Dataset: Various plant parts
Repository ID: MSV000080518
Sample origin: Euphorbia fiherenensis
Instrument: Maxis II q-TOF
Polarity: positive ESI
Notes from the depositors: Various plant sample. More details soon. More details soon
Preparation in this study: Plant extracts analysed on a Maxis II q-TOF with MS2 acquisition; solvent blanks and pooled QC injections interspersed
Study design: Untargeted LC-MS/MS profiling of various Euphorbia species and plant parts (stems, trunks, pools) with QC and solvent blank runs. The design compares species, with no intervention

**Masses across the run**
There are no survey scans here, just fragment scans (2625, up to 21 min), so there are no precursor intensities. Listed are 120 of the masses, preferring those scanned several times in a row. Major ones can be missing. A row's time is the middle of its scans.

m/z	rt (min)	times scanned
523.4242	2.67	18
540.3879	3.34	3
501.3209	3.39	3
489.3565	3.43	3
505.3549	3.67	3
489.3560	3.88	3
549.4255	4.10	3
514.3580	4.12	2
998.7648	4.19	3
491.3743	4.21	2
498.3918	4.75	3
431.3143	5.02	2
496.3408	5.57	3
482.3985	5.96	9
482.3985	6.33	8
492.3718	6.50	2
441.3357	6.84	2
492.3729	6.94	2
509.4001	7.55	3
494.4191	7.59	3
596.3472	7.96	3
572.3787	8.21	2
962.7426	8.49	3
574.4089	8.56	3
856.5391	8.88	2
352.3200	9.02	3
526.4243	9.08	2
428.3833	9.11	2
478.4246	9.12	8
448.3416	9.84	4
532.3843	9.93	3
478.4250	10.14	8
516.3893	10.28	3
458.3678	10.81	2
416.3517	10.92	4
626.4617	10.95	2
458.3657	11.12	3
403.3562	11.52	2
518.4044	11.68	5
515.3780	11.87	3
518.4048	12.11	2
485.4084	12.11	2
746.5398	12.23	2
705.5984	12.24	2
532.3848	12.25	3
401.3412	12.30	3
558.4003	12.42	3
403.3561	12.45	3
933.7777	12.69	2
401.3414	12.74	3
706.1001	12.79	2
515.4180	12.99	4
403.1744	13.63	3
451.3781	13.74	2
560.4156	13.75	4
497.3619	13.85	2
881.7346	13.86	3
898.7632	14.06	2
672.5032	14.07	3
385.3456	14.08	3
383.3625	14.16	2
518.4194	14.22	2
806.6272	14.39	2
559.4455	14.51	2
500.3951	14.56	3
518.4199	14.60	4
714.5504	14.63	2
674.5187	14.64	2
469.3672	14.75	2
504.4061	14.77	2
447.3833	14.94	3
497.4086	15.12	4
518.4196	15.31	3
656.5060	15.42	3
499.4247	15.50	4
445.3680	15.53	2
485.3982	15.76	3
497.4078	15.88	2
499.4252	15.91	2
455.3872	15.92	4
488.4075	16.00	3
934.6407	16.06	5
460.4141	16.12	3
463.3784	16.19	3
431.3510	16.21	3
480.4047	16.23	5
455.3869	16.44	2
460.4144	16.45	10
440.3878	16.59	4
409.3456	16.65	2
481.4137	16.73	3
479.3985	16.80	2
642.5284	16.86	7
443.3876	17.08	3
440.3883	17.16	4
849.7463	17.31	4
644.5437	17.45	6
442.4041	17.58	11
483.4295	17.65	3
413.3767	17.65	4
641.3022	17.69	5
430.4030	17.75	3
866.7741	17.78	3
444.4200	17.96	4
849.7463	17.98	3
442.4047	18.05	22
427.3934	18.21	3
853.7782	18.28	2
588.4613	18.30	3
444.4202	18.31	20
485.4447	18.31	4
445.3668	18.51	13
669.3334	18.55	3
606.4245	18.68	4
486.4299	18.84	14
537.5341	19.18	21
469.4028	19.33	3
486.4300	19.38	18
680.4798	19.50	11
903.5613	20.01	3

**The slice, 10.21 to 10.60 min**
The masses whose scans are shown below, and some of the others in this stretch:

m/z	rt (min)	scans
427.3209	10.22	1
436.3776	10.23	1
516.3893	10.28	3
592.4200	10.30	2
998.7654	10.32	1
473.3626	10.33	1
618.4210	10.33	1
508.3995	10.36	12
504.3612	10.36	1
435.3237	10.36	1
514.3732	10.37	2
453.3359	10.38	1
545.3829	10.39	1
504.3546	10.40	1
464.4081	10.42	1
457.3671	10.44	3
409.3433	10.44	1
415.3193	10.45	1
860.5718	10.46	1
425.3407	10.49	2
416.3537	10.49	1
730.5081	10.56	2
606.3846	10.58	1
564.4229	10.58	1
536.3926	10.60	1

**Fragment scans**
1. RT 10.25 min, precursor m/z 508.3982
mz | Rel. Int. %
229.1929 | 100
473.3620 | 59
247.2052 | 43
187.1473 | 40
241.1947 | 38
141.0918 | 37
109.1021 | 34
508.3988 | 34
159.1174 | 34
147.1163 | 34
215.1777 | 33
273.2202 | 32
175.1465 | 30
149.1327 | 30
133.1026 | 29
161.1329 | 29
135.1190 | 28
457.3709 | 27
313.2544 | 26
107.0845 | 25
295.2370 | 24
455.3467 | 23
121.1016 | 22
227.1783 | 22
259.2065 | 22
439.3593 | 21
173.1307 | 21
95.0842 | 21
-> C30H54NO5+; most likely C30H50O5 as [M+NH4]+. No structure assigned. Estimated probability 0.93.
Assigned peaks:
- 95.0842 = C7H11+
- 107.0845 = C8H11+
- 109.1021 = C8H13+
- 133.1026 = C10H13+
- 141.0918 = C8H13O2+
- 147.1163 = C11H15+
- 159.1174 = C12H15+
- 173.1307 = C13H17+
- 175.1465 = C13H19+
- 187.1473 = C14H19+
- 215.1777 = C16H23+
- 227.1783 = C17H23+
- 229.1929 = C17H25+
- 241.1947 = C18H25+
- 247.2052 = C17H27O+
- 259.2065 = C18H27O+
- 273.2202 = C19H29O+
- 455.3467 = C30H47O3+ (2 H2O + NH3 lost)
- 473.3620 = C30H49O4+ (H2O + NH3 lost)
- 508.3988 = C30H54NO5+ (precursor)

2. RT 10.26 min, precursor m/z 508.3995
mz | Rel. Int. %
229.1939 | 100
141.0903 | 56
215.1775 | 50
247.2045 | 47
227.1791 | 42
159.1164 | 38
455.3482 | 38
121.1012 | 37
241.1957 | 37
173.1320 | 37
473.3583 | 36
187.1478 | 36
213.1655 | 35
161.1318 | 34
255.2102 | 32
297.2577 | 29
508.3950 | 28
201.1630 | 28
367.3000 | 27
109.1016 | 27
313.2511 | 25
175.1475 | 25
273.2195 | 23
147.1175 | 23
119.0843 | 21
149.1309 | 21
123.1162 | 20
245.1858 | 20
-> C30H54NO5+; most likely C30H50O5 as [M+NH4]+. No structure assigned. Estimated probability 0.95.
Assigned peaks:
- 109.1016 = C8H13+
- 119.0843 = C9H11+
- 141.0903 = C8H13O2+
- 147.1175 = C11H15+
- 159.1164 = C12H15+
- 173.1320 = C13H17+
- 175.1475 = C13H19+
- 187.1478 = C14H19+
- 201.1630 = C15H21+
- 213.1655 = C16H21+
- 215.1775 = C16H23+
- 227.1791 = C17H23+
- 229.1939 = C17H25+
- 241.1957 = C18H25+
- 247.2045 = C17H27O+
- 255.2102 = C19H27+
- 273.2195 = C19H29O+
- 455.3482 = C30H47O3+ (2 H2O + NH3 lost)
- 473.3583 = C30H49O4+ (H2O + NH3 lost)
- 508.3950 = C30H54NO5+ (precursor)

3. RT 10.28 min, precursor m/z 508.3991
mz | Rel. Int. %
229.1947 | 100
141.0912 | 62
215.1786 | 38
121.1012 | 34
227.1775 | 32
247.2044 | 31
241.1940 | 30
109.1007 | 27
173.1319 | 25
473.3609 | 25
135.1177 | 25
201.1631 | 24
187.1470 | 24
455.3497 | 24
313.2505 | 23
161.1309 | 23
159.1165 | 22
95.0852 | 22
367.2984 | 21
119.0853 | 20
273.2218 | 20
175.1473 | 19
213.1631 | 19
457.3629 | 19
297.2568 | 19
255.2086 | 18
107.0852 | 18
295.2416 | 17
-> C30H54NO5+; most likely C30H50O5 as [M+NH4]+. No structure assigned. Estimated probability 0.95.
Assigned peaks:
- 95.0852 = C7H11+
- 107.0852 = C8H11+
- 109.1007 = C8H13+
- 119.0853 = C9H11+
- 141.0912 = C8H13O2+
- 159.1165 = C12H15+
- 173.1319 = C13H17+
- 175.1473 = C13H19+
- 187.1470 = C14H19+
- 201.1631 = C15H21+
- 213.1631 = C16H21+
- 215.1786 = C16H23+
- 227.1775 = C17H23+
- 229.1947 = C17H25+
- 241.1940 = C18H25+
- 247.2044 = C17H27O+
- 255.2086 = C19H27+
- 273.2218 = C19H29O+
- 455.3497 = C30H47O3+ (2 H2O + NH3 lost)
- 473.3609 = C30H49O4+ (H2O + NH3 lost)

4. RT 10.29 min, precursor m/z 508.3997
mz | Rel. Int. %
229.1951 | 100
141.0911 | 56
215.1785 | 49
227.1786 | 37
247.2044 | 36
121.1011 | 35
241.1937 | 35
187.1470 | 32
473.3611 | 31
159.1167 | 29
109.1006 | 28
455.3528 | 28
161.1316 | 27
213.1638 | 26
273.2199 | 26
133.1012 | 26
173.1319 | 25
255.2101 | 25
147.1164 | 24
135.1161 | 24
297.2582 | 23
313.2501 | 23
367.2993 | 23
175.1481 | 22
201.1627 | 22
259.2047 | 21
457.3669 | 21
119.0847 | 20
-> C30H54NO5+; most likely C30H50O5 as [M+NH4]+. No structure assigned. Estimated probability 0.95.
Assigned peaks:
- 109.1006 = C8H13+
- 119.0847 = C9H11+
- 133.1012 = C10H13+
- 141.0911 = C8H13O2+
- 147.1164 = C11H15+
- 159.1167 = C12H15+
- 173.1319 = C13H17+
- 175.1481 = C13H19+
- 187.1470 = C14H19+
- 201.1627 = C15H21+
- 213.1638 = C16H21+
- 215.1785 = C16H23+
- 227.1786 = C17H23+
- 229.1951 = C17H25+
- 241.1937 = C18H25+
- 247.2044 = C17H27O+
- 255.2101 = C19H27+
- 259.2047 = C18H27O+
- 273.2199 = C19H29O+
- 455.3528 = C30H47O3+ (2 H2O + NH3 lost)
- 473.3611 = C30H49O4+ (H2O + NH3 lost)

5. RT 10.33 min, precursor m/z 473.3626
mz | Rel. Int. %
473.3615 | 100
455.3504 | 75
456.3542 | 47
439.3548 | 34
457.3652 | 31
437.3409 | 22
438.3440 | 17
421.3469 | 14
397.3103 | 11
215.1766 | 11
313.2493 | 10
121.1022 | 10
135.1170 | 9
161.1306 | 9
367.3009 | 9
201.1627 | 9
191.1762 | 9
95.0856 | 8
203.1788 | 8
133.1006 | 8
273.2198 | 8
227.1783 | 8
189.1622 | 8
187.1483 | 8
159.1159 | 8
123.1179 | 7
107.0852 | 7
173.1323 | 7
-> Ion formula C30H49O4+; adduct and structure open. Another ion of the same compound would help confirm this. Estimated probability 0.97.
Assigned peaks:
- 95.0856 = C7H11+
- 107.0852 = C8H11+
- 133.1006 = C10H13+
- 159.1159 = C12H15+
- 173.1323 = C13H17+
- 187.1483 = C14H19+
- 201.1627 = C15H21+
- 215.1766 = C16H23+
- 227.1783 = C17H23+
- 273.2198 = C19H29O+
- 313.2493 = C22H33O+ (C8H16O3 lost)
- 367.3009 = C26H39O+ (C4H10O3 lost)
- 397.3103 = C27H41O2+ (C3H8O2 lost)
- 437.3409 = C30H45O2+ (2 H2O lost)
- 455.3504 = C30H47O3+ (H2O lost)
- 473.3615 = C30H49O4+ (precursor)

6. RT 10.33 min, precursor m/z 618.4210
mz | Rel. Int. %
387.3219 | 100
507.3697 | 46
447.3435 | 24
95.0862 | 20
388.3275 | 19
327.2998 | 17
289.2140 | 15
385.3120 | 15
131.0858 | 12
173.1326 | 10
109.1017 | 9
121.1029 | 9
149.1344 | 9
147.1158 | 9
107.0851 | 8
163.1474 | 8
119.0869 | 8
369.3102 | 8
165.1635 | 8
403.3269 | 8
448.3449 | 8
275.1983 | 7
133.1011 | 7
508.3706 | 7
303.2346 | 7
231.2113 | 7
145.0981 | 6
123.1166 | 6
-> Fragments with one fitting formula: 109.1017 C8H13+, 95.0862 C7H11+. Formula: undetermined. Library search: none.

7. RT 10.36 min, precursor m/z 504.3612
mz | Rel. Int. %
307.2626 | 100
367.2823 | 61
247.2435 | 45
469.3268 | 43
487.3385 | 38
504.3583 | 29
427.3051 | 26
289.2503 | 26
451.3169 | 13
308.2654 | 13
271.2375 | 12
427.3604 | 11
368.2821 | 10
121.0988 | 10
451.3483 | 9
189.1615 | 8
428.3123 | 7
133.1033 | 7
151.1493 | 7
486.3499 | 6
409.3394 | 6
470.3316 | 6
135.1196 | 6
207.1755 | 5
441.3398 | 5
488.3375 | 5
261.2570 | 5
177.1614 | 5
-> Mass differences fit H2O + NH3 to 469.3268. Tentative formulas, best first: C25H50N3O7+, score 0.52. Assuming C25H50N3O7+: assigned product ions: 488.3375 C24H46N3O7+, 487.3385 C25H47N2O7+, 486.3499 C25H48N3O6+, 469.3268 C25H45N2O6+, 451.3169 C25H43N2O5+, 428.3123 C22H42N3O5+, 427.3051 C24H43O6+, 409.3394 C24H45N2O3+, 307.2626 C20H35O2+, 289.2503 C15H33N2O3+, 271.2375 C15H31N2O2+, 261.2570 C19H33+, 247.2435 C18H31+, 207.1755 C14H23O+, 151.1493 C11H19+. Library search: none.

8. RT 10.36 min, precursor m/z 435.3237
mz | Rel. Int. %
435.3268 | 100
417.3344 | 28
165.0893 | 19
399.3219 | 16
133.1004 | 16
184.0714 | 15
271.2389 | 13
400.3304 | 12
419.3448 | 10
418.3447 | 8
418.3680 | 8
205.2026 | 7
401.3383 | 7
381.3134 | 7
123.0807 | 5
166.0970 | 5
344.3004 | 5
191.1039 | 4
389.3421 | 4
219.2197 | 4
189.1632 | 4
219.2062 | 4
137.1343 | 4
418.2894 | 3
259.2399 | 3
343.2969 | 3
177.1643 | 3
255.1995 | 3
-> Mass differences fit H2S to 401.3383. Formula: undetermined. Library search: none.

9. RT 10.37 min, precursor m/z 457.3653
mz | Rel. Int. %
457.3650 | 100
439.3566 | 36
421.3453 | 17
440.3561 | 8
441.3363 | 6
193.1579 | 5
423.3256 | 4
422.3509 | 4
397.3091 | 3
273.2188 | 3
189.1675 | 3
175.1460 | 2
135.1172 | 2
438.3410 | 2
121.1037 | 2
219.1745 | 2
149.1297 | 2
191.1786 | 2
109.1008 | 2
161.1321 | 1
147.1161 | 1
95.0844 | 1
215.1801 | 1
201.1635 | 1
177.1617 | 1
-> C30H49O3+; most likely C30H48O3 as [M+H]+. No structure assigned. Estimated probability 0.89.
Assigned peaks:
- 95.0844 = C7H11+
- 109.1008 = C8H13+
- 147.1161 = C11H15+
- 175.1460 = C13H19+
- 193.1579 = C13H21O+
- 201.1635 = C15H21+
- 215.1801 = C16H23+
- 219.1745 = C15H23O+
- 273.2188 = C19H29O+ (C11H20O2 lost)
- 397.3091 = C27H41O2+ (C3H8O lost)
- 421.3453 = C30H45O+ (2 H2O lost)
- 423.3256 = C29H43O2+
- 439.3566 = C30H47O2+ (H2O lost)
- 441.3363 = C29H45O3+ (CH4 lost)
- 457.3650 = C30H49O3+ (precursor)

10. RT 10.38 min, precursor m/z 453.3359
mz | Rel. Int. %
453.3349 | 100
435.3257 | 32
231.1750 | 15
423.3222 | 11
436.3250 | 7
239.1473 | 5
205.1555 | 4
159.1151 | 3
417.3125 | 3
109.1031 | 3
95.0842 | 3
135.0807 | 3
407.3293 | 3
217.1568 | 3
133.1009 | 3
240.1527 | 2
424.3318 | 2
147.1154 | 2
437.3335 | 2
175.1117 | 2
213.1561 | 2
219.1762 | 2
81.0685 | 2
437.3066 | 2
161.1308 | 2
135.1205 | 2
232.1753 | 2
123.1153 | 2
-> Ion formula C30H45O3+; adduct and structure open. Estimated probability 0.94.
Assigned peaks:
- 81.0685 = C6H9+
- 95.0842 = C7H11+
- 133.1009 = C10H13+
- 135.0807 = C9H11O+
- 147.1154 = C11H15+
- 159.1151 = C12H15+
- 175.1117 = C12H15O+
- 217.1568 = C15H21O+
- 219.1762 = C15H23O+
- 231.1750 = C16H23O+
- 407.3293 = C29H43O+ (CH2O2 lost)
- 417.3125 = C30H41O+ (2 H2O lost)
- 423.3222 = C29H43O2+ (CH2O lost)
- 435.3257 = C30H43O2+ (H2O lost)
- 437.3066 = C29H41O3+ (CH4 lost)
- 453.3349 = C30H45O3+ (precursor)

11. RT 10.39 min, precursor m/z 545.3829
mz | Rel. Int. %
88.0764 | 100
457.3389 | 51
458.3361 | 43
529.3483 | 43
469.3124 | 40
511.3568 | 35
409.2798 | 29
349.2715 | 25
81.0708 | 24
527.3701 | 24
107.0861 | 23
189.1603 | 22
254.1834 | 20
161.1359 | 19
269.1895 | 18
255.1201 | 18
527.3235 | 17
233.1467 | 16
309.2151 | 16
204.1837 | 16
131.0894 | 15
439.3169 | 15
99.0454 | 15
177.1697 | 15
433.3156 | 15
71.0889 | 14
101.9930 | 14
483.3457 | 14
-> Mass differences fit H2O to 527.3701. Fragments with one fitting formula: 107.0861 C8H11+, 99.0454 C5H7O2+, 88.0764 C4H10NO+, 81.0708 C6H9+. Formula: undetermined. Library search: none.

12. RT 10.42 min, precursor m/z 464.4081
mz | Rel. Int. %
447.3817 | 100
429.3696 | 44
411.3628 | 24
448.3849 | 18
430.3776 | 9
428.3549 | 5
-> Ion formula C29H54NO3+; adduct and structure open. Estimated probability 1.00.
Assigned peaks:
- 411.3628 = C29H47O+ (2 H2O + NH3 lost)
- 429.3696 = C29H49O2+ (H2O + NH3 lost)
- 447.3817 = C29H51O3+ (NH3 lost)

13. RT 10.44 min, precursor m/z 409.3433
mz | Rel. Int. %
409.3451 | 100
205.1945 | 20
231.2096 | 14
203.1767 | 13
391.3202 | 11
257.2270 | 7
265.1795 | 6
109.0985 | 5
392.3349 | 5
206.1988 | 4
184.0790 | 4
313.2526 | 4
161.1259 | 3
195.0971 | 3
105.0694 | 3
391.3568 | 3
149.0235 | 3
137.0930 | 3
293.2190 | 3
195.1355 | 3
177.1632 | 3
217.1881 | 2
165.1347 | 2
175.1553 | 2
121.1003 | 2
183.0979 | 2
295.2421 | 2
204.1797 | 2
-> Ion formula C29H45O+; adduct and structure open. This scan alone may not settle the call.

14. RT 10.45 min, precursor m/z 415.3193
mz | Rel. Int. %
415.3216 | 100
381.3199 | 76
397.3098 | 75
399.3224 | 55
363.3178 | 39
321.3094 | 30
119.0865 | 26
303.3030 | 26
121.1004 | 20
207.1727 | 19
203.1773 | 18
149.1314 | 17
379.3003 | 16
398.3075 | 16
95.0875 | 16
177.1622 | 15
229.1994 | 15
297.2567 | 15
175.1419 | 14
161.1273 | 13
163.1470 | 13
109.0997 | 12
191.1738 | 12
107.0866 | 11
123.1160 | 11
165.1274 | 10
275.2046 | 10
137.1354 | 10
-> Ion formula probably C27H43O3+.

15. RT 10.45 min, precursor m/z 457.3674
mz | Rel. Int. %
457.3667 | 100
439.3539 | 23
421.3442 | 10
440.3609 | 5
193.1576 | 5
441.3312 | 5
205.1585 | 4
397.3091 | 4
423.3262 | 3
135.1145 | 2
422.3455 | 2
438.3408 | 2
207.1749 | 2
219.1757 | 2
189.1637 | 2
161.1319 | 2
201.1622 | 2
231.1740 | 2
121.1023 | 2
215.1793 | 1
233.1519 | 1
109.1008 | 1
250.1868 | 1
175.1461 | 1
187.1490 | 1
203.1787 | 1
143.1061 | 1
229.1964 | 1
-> C30H49O3+; most likely C30H48O3 as [M+H]+. No structure assigned. Estimated probability 0.88.
Assigned peaks:
- 109.1008 = C8H13+
- 143.1061 = C8H15O2+
- 175.1461 = C13H19+
- 187.1490 = C14H19+
- 193.1576 = C13H21O+
- 201.1622 = C15H21+
- 205.1585 = C14H21O+
- 207.1749 = C14H23O+
- 215.1793 = C16H23+
- 219.1757 = C15H23O+
- 229.1964 = C17H25+
- 231.1740 = C16H23O+
- 233.1519 = C15H21O2+
- 397.3091 = C27H41O2+ (C3H8O lost)
- 421.3442 = C30H45O+ (2 H2O lost)
- 423.3262 = C29H43O2+
- 439.3539 = C30H47O2+ (H2O lost)
- 441.3312 = C29H45O3+ (CH4 lost)
- 457.3667 = C30H49O3+ (precursor)

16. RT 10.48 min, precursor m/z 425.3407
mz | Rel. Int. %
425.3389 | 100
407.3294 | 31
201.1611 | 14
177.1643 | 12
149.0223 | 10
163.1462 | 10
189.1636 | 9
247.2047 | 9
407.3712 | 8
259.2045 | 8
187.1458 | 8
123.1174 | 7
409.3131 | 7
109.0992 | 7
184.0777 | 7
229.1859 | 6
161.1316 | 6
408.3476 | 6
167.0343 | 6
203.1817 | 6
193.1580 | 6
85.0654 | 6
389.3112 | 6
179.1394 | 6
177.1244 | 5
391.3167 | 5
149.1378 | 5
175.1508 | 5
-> Ion formula probably C29H45O2+. Estimated probability 0.81.
Assigned peaks:
- 85.0654 = C5H9O+
- 109.0992 = C8H13+
- 187.1458 = C14H19+
- 193.1580 = C13H21O+
- 201.1611 = C15H21+
- 247.2047 = C17H27O+ (C12H18O lost)
- 259.2045 = C18H27O+ (C11H18O lost)
- 407.3294 = C29H43O+ (H2O lost)
- 409.3131 = C28H41O2+ (CH4 lost)
- 425.3389 = C29H45O2+ (precursor)

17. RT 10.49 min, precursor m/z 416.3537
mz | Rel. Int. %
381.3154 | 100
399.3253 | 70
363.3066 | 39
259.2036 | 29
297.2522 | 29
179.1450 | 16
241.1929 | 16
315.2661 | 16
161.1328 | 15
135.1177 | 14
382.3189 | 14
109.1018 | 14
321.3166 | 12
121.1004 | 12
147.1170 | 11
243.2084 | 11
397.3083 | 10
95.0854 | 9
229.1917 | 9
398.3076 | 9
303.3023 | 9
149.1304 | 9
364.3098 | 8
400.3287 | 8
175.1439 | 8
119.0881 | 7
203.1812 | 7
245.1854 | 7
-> C27H46NO2+; most likely C27H42O2 as [M+NH4]+. No structure assigned. Estimated probability 0.98.
Assigned peaks:
- 95.0854 = C7H11+
- 109.1018 = C8H13+
- 147.1170 = C11H15+
- 241.1929 = C18H25+ (C9H21NO2 lost)
- 243.2084 = C18H27+ (C9H19NO2 lost)
- 259.2036 = C18H27O+ (C9H19NO lost)
- 303.3023 = C22H39+ (C5H7NO2 lost)
- 315.2661 = C22H35O+ (C5H11NO lost)
- 321.3166 = C22H41O+ (C5H5NO lost)
- 363.3066 = C27H39+ (2 H2O + NH3 lost)
- 381.3154 = C27H41O+ (H2O + NH3 lost)
- 399.3253 = C27H43O2+ (NH3 lost)

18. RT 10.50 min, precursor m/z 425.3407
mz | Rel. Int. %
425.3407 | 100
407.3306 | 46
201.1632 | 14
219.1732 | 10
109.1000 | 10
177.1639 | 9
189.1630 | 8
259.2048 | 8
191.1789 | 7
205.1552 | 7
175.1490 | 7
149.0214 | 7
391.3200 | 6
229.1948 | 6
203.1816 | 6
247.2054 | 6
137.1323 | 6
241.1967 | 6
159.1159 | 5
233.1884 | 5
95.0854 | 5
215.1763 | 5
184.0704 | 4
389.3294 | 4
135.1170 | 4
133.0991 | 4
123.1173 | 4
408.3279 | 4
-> Ion formula C29H45O2+; adduct and structure open. Estimated probability 1.00.
Assigned peaks:
- 95.0854 = C7H11+
- 109.1000 = C8H13+
- 133.0991 = C10H13+
- 137.1323 = C10H17+
- 159.1159 = C12H15+
- 175.1490 = C13H19+
- 201.1632 = C15H21+
- 219.1732 = C15H23O+
- 229.1948 = C17H25+ (C12H20O2 lost)
- 233.1884 = C16H25O+ (C13H20O lost)
- 241.1967 = C18H25+ (C11H20O2 lost)
- 247.2054 = C17H27O+ (C12H18O lost)
- 259.2048 = C18H27O+ (C11H18O lost)
- 407.3306 = C29H43O+ (H2O lost)
- 425.3407 = C29H45O2+ (precursor)

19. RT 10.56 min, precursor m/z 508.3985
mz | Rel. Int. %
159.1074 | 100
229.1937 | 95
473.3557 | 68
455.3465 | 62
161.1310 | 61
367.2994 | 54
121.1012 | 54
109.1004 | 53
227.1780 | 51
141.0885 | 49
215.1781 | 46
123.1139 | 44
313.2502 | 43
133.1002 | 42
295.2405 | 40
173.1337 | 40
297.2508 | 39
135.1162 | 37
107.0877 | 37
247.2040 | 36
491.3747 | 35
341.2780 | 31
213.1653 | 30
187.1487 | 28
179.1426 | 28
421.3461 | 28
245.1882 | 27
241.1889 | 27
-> Ion formula probably C30H54NO5+. Estimated probability 0.57.
Assigned peaks:
- 109.1004 = C8H13+
- 133.1002 = C10H13+
- 173.1337 = C13H17+
- 179.1426 = C12H19O+
- 187.1487 = C14H19+
- 213.1653 = C16H21+
- 215.1781 = C16H23+
- 227.1780 = C17H23+
- 229.1937 = C17H25+
- 245.1882 = C17H25O+
- 247.2040 = C17H27O+
- 455.3465 = C30H47O3+ (2 H2O + NH3 lost)
- 491.3747 = C30H51O5+ (NH3 lost)

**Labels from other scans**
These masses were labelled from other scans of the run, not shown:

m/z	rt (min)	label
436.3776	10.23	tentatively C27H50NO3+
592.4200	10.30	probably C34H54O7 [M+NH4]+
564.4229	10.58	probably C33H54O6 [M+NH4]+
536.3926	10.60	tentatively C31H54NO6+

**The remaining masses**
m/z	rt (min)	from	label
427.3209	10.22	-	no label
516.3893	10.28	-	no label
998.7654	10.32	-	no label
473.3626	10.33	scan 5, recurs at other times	probably C30H49O4+ (perhaps background, or a peak's tail)
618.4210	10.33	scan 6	no label
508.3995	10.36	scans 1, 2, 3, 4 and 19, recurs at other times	probably C30H50O5 [M+NH4]+ (perhaps background, or a peak's tail)
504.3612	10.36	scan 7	no label
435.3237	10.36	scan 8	no label
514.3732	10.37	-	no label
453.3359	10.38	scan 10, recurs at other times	C30H45O3+ (perhaps background, or a peak's tail)
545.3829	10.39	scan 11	no label
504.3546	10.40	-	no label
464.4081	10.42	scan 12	C29H54NO3+
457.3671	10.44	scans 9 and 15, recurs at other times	probably C30H48O3 [M+H]+ (perhaps background, or a peak's tail)
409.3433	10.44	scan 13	probably C29H45O+
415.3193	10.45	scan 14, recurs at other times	tentatively C27H43O3+ (perhaps background, or a peak's tail)
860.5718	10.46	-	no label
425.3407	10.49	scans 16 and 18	tentatively C29H45O2+
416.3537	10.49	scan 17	probably C27H42O2 [M+NH4]+
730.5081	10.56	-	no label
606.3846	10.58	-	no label